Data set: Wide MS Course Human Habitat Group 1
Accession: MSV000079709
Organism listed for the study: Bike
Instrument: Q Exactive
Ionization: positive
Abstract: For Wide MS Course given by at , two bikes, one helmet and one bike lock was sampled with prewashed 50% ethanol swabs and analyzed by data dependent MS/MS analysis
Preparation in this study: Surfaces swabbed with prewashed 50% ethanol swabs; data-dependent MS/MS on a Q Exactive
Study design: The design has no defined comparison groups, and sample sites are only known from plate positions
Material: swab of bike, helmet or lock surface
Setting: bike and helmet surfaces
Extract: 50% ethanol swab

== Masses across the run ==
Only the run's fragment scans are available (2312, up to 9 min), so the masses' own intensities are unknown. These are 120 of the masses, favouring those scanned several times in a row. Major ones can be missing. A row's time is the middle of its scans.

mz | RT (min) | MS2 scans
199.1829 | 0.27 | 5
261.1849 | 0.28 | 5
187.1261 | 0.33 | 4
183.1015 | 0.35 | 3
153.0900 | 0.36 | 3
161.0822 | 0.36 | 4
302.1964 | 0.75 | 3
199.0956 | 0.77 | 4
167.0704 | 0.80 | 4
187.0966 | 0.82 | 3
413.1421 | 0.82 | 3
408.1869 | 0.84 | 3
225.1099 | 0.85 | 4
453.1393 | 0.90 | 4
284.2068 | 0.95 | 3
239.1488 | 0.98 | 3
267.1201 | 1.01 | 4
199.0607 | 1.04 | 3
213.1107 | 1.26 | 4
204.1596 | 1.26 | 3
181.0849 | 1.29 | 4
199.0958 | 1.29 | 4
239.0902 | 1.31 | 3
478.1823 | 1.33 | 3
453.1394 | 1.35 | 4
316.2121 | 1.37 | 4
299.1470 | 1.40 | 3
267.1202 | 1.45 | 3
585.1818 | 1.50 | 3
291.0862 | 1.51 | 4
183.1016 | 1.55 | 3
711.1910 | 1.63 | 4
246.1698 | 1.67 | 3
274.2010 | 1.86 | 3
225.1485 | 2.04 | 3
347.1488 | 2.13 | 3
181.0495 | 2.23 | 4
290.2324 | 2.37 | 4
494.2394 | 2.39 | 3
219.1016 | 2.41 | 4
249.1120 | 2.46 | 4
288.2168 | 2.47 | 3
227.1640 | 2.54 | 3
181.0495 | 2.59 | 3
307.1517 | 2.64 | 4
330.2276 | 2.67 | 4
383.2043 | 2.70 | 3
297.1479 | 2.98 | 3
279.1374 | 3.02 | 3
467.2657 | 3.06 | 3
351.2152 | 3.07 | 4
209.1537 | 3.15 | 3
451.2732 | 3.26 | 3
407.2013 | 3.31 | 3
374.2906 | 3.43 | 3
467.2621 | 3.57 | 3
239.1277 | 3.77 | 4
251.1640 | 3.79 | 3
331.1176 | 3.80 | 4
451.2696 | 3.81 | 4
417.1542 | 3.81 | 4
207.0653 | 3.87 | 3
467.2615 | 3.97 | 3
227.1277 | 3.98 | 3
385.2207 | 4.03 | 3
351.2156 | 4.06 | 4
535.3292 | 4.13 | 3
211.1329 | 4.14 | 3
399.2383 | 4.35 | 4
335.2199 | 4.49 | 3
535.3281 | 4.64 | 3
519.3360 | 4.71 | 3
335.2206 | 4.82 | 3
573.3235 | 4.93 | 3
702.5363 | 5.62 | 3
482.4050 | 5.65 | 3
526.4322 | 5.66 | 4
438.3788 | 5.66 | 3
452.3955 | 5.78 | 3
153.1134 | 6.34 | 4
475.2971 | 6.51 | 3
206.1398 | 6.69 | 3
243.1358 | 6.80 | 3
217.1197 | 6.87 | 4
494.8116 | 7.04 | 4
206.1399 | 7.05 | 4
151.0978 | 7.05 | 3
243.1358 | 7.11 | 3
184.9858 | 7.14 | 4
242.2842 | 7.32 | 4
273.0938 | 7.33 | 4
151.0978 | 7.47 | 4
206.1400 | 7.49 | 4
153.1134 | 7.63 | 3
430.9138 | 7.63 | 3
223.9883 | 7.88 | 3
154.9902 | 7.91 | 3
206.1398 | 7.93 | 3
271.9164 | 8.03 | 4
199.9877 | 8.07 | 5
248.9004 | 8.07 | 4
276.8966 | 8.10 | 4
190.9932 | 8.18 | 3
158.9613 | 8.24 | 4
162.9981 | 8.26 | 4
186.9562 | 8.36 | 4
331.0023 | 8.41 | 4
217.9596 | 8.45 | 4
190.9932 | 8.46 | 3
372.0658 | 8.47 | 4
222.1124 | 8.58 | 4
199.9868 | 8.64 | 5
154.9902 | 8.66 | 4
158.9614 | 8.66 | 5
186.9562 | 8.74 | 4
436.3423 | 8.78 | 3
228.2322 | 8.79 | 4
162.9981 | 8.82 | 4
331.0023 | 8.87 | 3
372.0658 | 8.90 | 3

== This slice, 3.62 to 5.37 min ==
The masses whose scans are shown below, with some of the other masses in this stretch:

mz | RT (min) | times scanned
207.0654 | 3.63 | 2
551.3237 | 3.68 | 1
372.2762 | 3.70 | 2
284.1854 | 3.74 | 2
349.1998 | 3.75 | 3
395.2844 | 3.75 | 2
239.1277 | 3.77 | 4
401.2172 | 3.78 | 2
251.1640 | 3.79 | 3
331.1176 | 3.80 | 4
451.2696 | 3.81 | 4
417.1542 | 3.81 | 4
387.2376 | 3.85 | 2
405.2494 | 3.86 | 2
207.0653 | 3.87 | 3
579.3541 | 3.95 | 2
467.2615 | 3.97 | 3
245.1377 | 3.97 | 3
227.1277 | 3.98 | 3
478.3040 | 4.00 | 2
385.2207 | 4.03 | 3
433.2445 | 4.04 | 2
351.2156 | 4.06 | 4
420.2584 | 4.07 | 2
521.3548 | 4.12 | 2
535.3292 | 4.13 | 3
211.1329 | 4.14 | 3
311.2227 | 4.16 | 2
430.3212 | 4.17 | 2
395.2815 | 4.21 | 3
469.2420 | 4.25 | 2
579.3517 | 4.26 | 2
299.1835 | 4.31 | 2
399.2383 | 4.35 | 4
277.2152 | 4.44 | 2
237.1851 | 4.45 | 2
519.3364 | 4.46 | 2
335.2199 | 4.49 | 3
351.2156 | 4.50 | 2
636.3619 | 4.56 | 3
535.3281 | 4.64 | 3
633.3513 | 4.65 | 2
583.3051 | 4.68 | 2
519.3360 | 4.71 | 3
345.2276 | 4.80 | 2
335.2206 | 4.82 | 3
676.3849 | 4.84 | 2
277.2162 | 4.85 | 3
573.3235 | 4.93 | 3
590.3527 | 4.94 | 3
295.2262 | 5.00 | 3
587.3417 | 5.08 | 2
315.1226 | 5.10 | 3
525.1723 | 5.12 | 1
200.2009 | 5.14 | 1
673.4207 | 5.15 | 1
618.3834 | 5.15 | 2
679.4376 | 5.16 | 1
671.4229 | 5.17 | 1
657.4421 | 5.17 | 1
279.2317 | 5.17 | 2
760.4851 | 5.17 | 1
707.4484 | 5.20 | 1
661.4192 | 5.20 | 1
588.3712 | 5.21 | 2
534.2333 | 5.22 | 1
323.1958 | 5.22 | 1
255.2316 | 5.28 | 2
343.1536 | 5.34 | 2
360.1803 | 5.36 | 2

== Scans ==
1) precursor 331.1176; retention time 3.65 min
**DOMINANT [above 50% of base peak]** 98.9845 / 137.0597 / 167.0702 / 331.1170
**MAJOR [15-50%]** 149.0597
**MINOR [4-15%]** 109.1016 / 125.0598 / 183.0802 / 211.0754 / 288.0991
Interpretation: Composition C18H19O6+; not identified further. Estimated probability 0.93.
Peak assignments:
109.1016 C8H13+
125.0598 C7H9O2+
137.0597 C8H9O2+
149.0597 C9H9O2+
167.0702 C9H11O3+
183.0802 C13H11O+
211.0754 C14H11O2+
288.0991 C16H16O5+•
331.1170 precursor

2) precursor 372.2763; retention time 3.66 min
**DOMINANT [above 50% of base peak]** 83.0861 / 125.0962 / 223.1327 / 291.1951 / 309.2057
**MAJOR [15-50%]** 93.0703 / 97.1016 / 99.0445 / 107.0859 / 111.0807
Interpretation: By mass alone: 111.0807 C7H11O+, 107.0859 C8H11+, 99.0445 C5H7O2+, 97.1016 C7H13+, 93.0703 C7H9+, 83.0861 C6H11+.

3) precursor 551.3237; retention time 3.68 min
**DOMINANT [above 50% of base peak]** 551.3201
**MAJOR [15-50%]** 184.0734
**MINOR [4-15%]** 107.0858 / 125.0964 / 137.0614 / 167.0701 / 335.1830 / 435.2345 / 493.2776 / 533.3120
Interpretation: By mass alone: 107.0858 C8H11+.

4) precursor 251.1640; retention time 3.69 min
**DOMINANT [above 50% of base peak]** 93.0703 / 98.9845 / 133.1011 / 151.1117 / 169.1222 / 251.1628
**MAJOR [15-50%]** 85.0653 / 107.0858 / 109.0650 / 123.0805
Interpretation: By mass alone: 169.1222 C10H17O2+, 151.1117 C10H15O+, 133.1011 C10H13+, 109.0650 C7H9O+, 107.0858 C8H11+, 93.0703 C7H9+, 85.0653 C5H9O+.

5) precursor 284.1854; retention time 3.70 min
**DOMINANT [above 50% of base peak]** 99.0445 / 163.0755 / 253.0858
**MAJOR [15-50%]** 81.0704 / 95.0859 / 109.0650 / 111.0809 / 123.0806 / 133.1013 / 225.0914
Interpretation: Ion C15H26NO4+, likely [M+NH4]+ of C15H22O4; structure open. Estimated probability 0.89.
Peak assignments:
81.0704 C6H9+
95.0859 C7H11+
99.0445 C5H7O2+
109.0650 C7H9O+
111.0809 C7H11O+
133.1013 C10H13+

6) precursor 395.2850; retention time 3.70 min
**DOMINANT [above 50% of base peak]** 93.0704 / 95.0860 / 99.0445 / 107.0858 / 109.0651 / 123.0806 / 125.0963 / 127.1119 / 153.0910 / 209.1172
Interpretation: By mass alone: 127.1119 C8H15O+, 109.0651 C7H9O+, 107.0858 C8H11+, 99.0445 C5H7O2+, 95.0860 C7H11+, 93.0704 C7H9+.

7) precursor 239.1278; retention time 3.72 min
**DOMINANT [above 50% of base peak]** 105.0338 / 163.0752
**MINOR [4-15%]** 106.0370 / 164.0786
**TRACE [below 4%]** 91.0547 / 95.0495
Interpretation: Ion C13H19O4+, likely [M+H]+ of C13H18O4; structure open. Estimated probability 0.97. Likely class: Benzene and substituted derivatives.
Peak assignments:
105.0338 C7H5O+
163.0752 C10H11O2+

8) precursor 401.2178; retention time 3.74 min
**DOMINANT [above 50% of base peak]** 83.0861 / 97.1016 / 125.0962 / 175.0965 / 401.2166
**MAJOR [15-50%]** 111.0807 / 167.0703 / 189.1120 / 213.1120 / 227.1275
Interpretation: Composition C20H33O8+; not identified further. Possibly formed in the source. Estimated probability 0.90.
Peak assignments:
83.0861 C6H11+
97.1016 C7H13+
111.0807 C7H11O+
167.0703 C9H11O3+
175.0965 C8H15O4+
189.1120 C9H17O4+
213.1120 C11H17O4+
227.1275 C12H19O4+
401.2166 precursor

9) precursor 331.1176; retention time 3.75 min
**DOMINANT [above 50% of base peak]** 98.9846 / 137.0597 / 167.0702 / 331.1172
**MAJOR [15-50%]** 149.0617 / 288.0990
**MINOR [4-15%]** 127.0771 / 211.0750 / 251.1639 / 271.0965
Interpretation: Composition C18H19O6+; not identified further. Estimated probability 0.93.
Peak assignments:
137.0597 C8H9O2+
167.0702 C9H11O3+
211.0750 C14H11O2+
271.0965 C16H15O4+
288.0990 C16H16O5+•
331.1172 precursor

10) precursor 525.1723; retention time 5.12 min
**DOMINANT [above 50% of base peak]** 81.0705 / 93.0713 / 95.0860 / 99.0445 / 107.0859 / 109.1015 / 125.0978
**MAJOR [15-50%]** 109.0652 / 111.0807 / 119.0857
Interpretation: By mass alone: 119.0857 C9H11+, 111.0807 C7H11O+, 109.1015 C8H13+, 109.0652 C7H9O+, 107.0859 C8H11+, 99.0445 C5H7O2+, 95.0860 C7H11+, 81.0705 C6H9+.

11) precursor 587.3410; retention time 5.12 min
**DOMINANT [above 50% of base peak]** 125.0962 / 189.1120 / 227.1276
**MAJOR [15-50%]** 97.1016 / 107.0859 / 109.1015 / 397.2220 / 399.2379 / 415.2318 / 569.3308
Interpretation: Ion formula probably C30H51O11+.
Peak assignments:
97.1016 C7H13+
107.0859 C8H11+
109.1015 C8H13+
189.1120 C9H17O4+
227.1276 C12H19O4+
397.2220 C21H33O7+
399.2379 C21H35O7+
415.2318 C21H35O8+
569.3308 C30H49O10+

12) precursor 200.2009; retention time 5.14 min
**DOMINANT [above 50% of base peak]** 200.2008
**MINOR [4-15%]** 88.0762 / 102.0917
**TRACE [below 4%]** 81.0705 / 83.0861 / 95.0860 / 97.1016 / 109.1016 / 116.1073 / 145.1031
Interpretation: Likely Dodecanamide, CCCCCCCCCCCC(N)=O or a close isomer (C12H25NO, [M+H]+). Estimated probability 0.74.
Peak assignments:
81.0705 C6H9+
83.0861 C6H11+
88.0762 C4H10NO+
95.0860 C7H11+
97.1016 C7H13+
102.0917 C5H12NO+
109.1016 C8H13+
116.1073 C6H14NO+
200.2008 precursor

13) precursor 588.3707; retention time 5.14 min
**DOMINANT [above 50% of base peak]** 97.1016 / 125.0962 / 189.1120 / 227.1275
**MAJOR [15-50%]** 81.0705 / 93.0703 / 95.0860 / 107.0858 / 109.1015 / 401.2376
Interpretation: By mass alone: 109.1015 C8H13+, 107.0858 C8H11+, 97.1016 C7H13+, 95.0860 C7H11+, 93.0703 C7H9+, 81.0705 C6H9+.

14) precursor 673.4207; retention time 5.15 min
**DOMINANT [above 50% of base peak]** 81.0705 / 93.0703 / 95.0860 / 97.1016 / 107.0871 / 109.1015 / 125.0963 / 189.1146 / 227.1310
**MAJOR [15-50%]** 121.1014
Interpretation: By mass alone: 109.1015 C8H13+, 97.1016 C7H13+, 95.0860 C7H11+, 93.0703 C7H9+, 81.0705 C6H9+.

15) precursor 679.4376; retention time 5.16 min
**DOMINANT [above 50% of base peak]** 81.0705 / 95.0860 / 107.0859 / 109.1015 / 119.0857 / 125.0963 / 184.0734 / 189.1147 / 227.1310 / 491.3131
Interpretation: Ranked ion formulas (unconfirmed): C33H63N2O12+ 0.12. By mass alone: 119.0857 C9H11+, 109.1015 C8H13+, 107.0859 C8H11+, 95.0860 C7H11+, 81.0705 C6H9+.

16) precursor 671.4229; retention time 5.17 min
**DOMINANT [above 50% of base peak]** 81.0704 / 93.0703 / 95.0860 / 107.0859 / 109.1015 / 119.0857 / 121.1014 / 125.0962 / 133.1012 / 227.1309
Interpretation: Ranked ion formulas (unconfirmed): C33H59N4O10+ 0.14. By mass alone: 133.1012 C10H13+, 119.0857 C9H11+, 109.1015 C8H13+, 107.0859 C8H11+, 95.0860 C7H11+, 93.0703 C7H9+, 81.0704 C6H9+.

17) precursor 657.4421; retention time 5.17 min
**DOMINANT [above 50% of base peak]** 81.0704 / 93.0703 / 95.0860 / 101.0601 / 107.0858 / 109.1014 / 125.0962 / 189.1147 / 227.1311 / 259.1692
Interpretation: By mass alone: 109.1014 C8H13+, 107.0858 C8H11+, 101.0601 C5H9O2+, 95.0860 C7H11+, 93.0703 C7H9+, 81.0704 C6H9+.

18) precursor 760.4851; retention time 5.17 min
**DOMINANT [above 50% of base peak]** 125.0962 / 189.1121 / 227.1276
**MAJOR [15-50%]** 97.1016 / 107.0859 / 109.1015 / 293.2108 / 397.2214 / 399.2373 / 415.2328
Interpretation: Ion C39H70NO13+, likely [M+NH4]+ of C39H66O13; structure open. Estimated probability 0.86.
Peak assignments:
97.1016 C7H13+
107.0859 C8H11+
109.1015 C8H13+
189.1121 C9H17O4+
227.1276 C12H19O4+
293.2108 C18H29O3+
397.2214 C21H33O7+
399.2373 C21H35O7+
415.2328 C21H35O8+

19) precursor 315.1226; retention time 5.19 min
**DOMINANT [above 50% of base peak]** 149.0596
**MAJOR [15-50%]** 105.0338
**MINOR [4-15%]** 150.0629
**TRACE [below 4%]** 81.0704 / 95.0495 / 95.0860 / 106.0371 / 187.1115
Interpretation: Likely Diethylene glycol dibenzoate, O=C(OCCOCCOC(=O)c1ccccc1)c1ccccc1 or a close isomer (C18H18O5, [M+H]+). Estimated probability 0.89.
Peak assignments:
105.0338 C7H5O+
149.0596 C9H9O2+
Chance of each structure for C18H18O5 [M+H]+:
Diethylene glycol dibenzoate, O=C(OCCOCCOC(=O)c1ccccc1)c1ccccc1: 0.42
something else: 0.58

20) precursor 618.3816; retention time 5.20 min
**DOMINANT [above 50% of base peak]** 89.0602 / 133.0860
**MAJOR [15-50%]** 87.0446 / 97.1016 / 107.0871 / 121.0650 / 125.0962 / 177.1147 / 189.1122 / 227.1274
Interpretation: Ion formula probably C31H56NO11+. A better scan would help confirm this. Estimated probability 0.88.
Peak assignments:
87.0446 C4H7O2+
89.0602 C4H9O2+
97.1016 C7H13+
121.0650 C8H9O+
133.0860 C6H13O3+
177.1147 C11H15NO+•
189.1122 C9H17O4+
227.1274 C12H19O4+

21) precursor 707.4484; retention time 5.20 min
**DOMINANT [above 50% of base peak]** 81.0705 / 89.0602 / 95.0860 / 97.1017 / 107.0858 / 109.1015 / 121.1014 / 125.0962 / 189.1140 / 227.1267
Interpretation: By mass alone: 109.1015 C8H13+, 107.0858 C8H11+, 97.1017 C7H13+, 95.0860 C7H11+, 89.0602 C4H9O2+, 81.0705 C6H9+. Often a marker: 89.0602 (polyethylene glycol unit); isomers are possible.

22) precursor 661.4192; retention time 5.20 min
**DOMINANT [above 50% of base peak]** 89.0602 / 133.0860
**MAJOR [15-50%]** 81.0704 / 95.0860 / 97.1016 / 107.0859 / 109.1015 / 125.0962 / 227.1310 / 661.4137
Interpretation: By mass alone: 133.0860 C6H13O3+, 109.1015 C8H13+, 107.0859 C8H11+, 97.1016 C7H13+, 95.0860 C7H11+, 89.0602 C4H9O2+, 81.0704 C6H9+. Often a marker: 133.0860 (polyethylene glycol unit), 89.0602 (polyethylene glycol unit); isomers are possible.

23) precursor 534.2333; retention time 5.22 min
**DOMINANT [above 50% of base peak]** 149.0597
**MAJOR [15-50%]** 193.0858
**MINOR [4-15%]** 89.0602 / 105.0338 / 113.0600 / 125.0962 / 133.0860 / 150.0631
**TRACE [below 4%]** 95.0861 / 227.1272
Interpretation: Ion formula probably C27H36NO10+. Estimated probability 0.52.
Peak assignments:
89.0602 C4H9O2+
105.0338 C7H5O+
113.0600 C6H9O2+
133.0860 C6H13O3+
149.0597 C9H9O2+
193.0858 C11H13O3+
Chance of each structure for C27H32O10 [M+NH4]+:
O=C(CCCC(=O)OCCOCCOC(=O)c1ccccc1)OCCOCCOC(=O)c1ccccc1 (in silico): 0.14
something else: 0.86

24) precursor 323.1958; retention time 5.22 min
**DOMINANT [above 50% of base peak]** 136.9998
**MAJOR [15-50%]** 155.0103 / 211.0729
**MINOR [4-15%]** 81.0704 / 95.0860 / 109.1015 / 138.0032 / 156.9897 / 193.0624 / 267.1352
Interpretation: By mass alone: 109.1015 C8H13+, 95.0860 C7H11+, 81.0704 C6H9+.

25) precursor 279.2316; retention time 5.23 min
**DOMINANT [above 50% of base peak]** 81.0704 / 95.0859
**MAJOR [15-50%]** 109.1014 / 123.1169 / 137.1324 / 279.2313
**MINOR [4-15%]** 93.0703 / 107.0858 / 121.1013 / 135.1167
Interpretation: C18H30O2, seen as [M+H]+: FA 18:3. (fatty acid).
Peak assignments:
81.0704 C6H9+
93.0703 C7H9+
95.0859 C7H11+
107.0858 C8H11+
109.1014 C8H13+
123.1169 C9H15+
135.1167 C10H15+
137.1324 C10H17+
279.2313 precursor

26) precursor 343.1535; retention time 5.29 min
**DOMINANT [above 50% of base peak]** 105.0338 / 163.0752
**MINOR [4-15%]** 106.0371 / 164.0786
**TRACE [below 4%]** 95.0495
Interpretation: Tentatively Di(propylene glycol) dibenzoate, CC(COCC(C)OC(=O)c1ccccc1)OC(=O)c1ccccc1 (C20H22O5, [M+H]+). Estimated probability 0.61. Likely class: Benzene and substituted derivatives.
Peak assignments:
105.0338 C7H5O+
163.0752 C10H11O2+
Chance of each structure for C20H22O5 [M+H]+:
Di(propylene glycol) dibenzoate, CC(COCC(C)OC(=O)c1ccccc1)OC(=O)c1ccccc1: 0.61
2-(2-benzoyloxypropoxy)propyl benzoate, CC(COC(=O)c1ccccc1)OCC(C)OC(=O)c1ccccc1: 0.11
3-(3-benzoyloxypropoxy)propyl benzoate, O=C(OCCCOCCCOC(=O)c1ccccc1)c1ccccc1: 0.10
2-(1-benzoyloxypropan-2-yloxy)propyl benzoate, CC(COC(=O)c1ccccc1)OC(C)COC(=O)c1ccccc1: 0.09
something else: 0.09

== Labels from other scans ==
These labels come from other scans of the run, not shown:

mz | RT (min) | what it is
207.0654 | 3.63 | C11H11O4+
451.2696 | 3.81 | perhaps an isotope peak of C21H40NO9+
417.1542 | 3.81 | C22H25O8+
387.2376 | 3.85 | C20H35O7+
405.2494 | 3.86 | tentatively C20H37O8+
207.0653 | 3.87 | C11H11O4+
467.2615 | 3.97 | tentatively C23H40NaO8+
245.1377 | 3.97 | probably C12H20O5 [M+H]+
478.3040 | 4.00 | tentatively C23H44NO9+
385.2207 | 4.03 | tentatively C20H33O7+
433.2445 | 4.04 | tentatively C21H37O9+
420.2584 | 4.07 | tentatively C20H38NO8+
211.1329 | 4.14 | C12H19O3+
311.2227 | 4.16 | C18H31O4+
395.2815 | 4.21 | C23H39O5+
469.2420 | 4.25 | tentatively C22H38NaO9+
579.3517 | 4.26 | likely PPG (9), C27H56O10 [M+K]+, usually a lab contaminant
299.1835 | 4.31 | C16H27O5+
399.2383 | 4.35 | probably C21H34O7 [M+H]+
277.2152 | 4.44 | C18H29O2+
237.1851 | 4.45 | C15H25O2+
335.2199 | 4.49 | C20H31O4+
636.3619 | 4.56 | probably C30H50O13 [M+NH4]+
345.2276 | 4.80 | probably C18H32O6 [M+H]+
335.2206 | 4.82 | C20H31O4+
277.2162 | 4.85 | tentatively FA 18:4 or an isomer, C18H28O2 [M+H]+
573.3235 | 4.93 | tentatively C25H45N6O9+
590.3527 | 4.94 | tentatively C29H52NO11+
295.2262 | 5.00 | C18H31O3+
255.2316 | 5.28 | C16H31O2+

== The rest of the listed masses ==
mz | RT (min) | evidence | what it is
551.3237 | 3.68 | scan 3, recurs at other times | unassigned (perhaps background, or a peak's tail)
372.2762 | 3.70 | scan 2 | unassigned
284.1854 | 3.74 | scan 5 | probably C15H22O4 [M+NH4]+
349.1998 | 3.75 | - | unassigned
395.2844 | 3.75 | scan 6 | unassigned
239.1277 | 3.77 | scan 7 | probably C13H18O4 [M+H]+
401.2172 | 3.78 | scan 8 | probably C20H33O8+
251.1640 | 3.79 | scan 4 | unassigned
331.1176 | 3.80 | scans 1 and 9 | C18H19O6+
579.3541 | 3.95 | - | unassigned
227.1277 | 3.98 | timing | probably [M+H-H2O]+ of the molecule that gives 245.1377 (C12H20O5)
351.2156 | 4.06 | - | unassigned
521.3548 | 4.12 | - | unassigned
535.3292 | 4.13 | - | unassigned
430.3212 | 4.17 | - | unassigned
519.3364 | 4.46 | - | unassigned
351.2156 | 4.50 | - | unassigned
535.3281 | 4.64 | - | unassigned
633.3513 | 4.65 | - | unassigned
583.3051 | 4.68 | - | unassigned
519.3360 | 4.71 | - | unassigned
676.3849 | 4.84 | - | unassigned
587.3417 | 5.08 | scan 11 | tentatively C30H51O11+
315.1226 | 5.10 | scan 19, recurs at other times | likely Diethylene glycol dibenzoate or an isomer, C18H18O5 [M+H]+, usually a lab contaminant (perhaps background, or a peak's tail)
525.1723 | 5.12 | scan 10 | unassigned
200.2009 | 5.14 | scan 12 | likely Dodecanamide or an isomer, C12H25NO [M+H]+, usually a lab contaminant
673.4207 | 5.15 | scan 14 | unassigned
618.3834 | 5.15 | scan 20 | tentatively C31H56NO11+
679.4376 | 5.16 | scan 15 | unassigned
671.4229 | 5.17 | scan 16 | unassigned
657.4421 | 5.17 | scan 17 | unassigned
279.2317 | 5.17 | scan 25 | putatively FA 18:3, C18H30O2 [M+H]+
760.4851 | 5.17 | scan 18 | probably C39H66O13 [M+NH4]+
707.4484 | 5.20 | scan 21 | unassigned
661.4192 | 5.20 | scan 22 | unassigned
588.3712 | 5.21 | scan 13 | unassigned
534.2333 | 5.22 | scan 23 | tentatively C27H36NO10+
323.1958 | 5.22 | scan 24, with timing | probably [M+2Na-H]+ of the molecule that gives 279.2317 (putatively FA 18:3)
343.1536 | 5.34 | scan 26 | tentatively Di(propylene glycol) dibenzoate, C20H22O5 [M+H]+, usually a lab contaminant
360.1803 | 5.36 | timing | probably [M+NH4]+ of the molecule that gives 343.1536 (tentatively Di(propylene glycol) dibenzoate), usually a lab contaminant

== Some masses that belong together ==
- At 3.97 min, 2 masses probably come from one molecule, C12H20O5: 245.1377 [M+H]+ and 227.1277 [M+H-H2O]+.
- At 5.17 min, 2 masses probably come from one molecule, putatively FA 18:3 (C18H30O2): 279.2317 [M+H]+ and 323.1958 [M+2Na-H]+.
- At 5.34 min, 2 masses probably come from one molecule, tentatively Di(propylene glycol) dibenzoate (C20H22O5), usually a lab contaminant: 343.1536 [M+H]+ and 360.1803 [M+NH4]+.